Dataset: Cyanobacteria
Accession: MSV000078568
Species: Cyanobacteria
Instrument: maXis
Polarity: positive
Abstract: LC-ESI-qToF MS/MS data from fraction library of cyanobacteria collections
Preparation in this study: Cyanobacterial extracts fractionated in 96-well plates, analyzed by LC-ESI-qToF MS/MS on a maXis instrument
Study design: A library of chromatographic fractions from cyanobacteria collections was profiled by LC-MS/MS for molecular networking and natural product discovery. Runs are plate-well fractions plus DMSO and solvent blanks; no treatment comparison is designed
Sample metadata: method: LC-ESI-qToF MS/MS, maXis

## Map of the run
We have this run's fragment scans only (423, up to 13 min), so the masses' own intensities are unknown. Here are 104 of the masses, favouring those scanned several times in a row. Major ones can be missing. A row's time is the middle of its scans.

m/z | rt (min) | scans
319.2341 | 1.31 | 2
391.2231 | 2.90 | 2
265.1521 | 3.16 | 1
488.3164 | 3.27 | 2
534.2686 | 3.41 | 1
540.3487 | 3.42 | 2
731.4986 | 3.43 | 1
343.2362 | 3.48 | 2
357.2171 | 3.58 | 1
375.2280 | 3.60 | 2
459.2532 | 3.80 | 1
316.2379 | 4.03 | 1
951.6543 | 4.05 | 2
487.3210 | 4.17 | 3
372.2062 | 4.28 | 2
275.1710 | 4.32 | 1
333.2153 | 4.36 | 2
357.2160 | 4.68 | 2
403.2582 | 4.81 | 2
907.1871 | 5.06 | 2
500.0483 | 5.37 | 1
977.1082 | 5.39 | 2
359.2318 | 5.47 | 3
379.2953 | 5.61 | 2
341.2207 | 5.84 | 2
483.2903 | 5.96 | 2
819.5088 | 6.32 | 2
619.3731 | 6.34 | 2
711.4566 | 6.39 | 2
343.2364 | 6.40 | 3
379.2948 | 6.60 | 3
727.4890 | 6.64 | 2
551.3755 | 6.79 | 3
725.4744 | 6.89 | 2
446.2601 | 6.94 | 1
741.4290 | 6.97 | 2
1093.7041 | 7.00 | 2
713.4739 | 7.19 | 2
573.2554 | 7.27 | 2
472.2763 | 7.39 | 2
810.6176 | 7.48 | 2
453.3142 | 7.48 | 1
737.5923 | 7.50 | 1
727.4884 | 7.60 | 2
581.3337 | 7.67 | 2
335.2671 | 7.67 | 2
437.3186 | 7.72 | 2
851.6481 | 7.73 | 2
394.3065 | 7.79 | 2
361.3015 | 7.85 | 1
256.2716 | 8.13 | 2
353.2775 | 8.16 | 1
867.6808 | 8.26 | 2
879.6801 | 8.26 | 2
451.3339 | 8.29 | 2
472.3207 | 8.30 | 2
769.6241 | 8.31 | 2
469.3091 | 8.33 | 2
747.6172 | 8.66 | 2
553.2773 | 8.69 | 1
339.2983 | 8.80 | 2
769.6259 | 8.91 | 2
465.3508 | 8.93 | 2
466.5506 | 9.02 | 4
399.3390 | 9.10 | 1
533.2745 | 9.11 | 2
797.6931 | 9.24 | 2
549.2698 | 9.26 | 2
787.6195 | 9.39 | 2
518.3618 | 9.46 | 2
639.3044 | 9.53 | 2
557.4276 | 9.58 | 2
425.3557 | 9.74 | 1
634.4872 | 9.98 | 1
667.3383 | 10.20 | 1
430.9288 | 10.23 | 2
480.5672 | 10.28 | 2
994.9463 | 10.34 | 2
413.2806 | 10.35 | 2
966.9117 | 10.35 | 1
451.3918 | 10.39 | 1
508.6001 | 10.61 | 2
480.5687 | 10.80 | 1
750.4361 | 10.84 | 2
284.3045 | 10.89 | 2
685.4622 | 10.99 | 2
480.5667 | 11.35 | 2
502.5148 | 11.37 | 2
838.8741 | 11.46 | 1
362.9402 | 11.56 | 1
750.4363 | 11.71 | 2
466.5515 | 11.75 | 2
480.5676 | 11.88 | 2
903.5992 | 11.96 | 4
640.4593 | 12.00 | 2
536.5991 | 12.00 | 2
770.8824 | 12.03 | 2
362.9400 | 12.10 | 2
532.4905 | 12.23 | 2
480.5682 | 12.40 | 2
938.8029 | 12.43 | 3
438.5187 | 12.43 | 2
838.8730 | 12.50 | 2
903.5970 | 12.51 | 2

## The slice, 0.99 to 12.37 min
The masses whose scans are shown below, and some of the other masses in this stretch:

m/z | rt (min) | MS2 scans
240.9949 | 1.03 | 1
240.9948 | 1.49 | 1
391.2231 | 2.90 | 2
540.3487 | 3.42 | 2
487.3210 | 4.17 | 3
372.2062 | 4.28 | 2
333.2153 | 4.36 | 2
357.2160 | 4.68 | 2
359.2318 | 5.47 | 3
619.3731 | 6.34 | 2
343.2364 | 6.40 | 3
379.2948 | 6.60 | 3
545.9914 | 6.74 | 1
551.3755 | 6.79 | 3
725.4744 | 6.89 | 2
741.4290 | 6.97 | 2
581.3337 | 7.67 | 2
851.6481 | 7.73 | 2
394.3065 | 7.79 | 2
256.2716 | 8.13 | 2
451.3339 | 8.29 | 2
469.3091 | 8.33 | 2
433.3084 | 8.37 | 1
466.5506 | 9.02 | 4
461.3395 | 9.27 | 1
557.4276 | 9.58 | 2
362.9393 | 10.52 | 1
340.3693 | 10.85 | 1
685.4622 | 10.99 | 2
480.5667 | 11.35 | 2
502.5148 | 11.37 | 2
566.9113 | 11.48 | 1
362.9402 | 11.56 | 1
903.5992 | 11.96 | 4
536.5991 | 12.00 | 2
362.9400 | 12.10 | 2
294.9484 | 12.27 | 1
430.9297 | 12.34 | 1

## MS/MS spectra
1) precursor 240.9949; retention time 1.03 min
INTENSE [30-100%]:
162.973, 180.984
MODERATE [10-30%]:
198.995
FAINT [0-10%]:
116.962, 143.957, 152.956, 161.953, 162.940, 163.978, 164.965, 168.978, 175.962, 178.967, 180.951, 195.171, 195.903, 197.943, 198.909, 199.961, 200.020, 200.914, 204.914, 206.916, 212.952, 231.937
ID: Likely inorganic or metal-containing ion. A better scan would help confirm this. Estimated probability 0.73.

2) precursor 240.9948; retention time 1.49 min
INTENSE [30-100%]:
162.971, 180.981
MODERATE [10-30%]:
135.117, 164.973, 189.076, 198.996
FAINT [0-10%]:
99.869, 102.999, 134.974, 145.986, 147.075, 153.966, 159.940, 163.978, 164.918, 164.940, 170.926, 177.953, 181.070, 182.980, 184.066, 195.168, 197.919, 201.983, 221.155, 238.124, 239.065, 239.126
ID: Likely inorganic or metal-containing ion. A better scan would help confirm this. Estimated probability 0.72.

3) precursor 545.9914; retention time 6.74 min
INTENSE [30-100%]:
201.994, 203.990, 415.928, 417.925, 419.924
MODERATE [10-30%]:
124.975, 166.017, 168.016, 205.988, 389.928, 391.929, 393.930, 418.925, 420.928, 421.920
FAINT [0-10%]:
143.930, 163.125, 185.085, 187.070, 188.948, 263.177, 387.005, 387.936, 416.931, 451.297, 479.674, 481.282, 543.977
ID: Likely inorganic or metal-containing ion. Estimated probability 0.80.

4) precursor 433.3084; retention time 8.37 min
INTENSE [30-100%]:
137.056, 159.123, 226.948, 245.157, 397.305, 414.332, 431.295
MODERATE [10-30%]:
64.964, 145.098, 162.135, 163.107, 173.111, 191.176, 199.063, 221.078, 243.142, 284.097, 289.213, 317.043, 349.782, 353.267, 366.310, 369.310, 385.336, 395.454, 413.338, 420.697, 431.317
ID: Best ion formula, uncertain: C28H42NaO2+. Another ion of the same compound would help confirm this.

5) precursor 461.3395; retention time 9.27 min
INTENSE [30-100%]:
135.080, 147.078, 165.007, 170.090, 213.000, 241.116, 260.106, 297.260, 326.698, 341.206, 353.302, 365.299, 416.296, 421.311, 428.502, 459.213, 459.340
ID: Best ion formula, uncertain: C30H46NaO2+. Another ion of the same compound would help confirm this.

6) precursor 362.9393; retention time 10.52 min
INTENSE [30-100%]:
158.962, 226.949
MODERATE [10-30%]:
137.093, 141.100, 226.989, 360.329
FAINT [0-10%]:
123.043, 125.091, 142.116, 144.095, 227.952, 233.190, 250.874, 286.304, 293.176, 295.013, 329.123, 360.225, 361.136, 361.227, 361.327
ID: Likely inorganic or metal-containing ion. Estimated probability 0.80.

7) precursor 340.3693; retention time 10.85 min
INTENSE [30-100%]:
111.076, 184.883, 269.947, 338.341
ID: Best ion formula, uncertain: C21H46N3+.

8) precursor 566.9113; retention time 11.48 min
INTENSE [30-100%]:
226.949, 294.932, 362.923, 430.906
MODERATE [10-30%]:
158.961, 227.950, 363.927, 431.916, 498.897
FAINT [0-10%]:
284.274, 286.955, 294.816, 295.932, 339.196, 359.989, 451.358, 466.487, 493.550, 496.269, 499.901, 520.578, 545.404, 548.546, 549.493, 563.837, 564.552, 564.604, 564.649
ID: Likely inorganic or metal-containing ion. A better scan would help confirm this. Estimated probability 0.67.

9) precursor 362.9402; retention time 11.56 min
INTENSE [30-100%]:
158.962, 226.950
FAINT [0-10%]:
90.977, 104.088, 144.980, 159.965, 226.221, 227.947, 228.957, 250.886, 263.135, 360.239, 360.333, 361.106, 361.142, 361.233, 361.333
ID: Likely inorganic or metal-containing ion. Estimated probability 0.80.

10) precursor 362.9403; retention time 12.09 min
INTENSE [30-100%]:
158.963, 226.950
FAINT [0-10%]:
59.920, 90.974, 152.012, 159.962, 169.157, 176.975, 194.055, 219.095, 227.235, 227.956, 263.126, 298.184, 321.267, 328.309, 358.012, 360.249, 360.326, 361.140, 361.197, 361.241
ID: Likely inorganic or metal-containing ion. Estimated probability 0.80.

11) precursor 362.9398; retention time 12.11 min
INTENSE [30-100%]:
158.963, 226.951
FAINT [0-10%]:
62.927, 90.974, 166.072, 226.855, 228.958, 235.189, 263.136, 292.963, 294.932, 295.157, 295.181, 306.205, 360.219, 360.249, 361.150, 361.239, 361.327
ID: Likely inorganic or metal-containing ion. Estimated probability 0.80.

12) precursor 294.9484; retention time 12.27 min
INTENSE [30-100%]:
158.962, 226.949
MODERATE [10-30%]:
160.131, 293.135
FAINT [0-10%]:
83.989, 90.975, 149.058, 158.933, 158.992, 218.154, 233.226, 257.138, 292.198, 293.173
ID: Likely inorganic or metal-containing ion. Estimated probability 0.80.

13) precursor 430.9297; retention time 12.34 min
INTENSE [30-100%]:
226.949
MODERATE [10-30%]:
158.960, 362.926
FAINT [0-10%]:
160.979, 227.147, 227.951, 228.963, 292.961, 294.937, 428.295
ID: Likely inorganic or metal-containing ion. Estimated probability 0.80.

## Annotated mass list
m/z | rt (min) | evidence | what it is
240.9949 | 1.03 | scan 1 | probably an inorganic or metal-containing ion
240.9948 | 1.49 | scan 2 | probably an inorganic or metal-containing ion
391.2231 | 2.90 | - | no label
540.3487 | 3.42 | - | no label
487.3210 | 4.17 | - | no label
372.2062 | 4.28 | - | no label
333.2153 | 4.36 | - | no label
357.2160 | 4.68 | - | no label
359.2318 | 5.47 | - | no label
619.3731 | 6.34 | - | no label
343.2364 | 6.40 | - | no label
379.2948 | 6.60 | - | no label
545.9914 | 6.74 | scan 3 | probably an inorganic or metal-containing ion
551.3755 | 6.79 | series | likely an ethoxylated polymer, in a series with steps of C2H4O
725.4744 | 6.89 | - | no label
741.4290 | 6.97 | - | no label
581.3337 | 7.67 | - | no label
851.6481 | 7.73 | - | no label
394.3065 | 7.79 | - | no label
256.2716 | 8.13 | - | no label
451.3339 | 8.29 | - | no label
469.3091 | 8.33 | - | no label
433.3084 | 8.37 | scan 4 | tentatively C28H42NaO2+
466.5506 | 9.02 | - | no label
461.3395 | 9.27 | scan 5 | tentatively C30H46NaO2+
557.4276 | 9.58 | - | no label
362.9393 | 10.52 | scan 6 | probably an inorganic or metal-containing ion
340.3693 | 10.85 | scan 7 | tentatively C21H46N3+
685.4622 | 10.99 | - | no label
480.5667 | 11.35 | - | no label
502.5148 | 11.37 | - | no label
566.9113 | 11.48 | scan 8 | probably an inorganic or metal-containing ion
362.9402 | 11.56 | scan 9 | probably an inorganic or metal-containing ion
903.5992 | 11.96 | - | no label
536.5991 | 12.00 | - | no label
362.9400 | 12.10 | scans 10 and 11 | probably an inorganic or metal-containing ion
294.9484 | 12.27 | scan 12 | probably an inorganic or metal-containing ion
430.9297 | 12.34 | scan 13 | probably an inorganic or metal-containing ion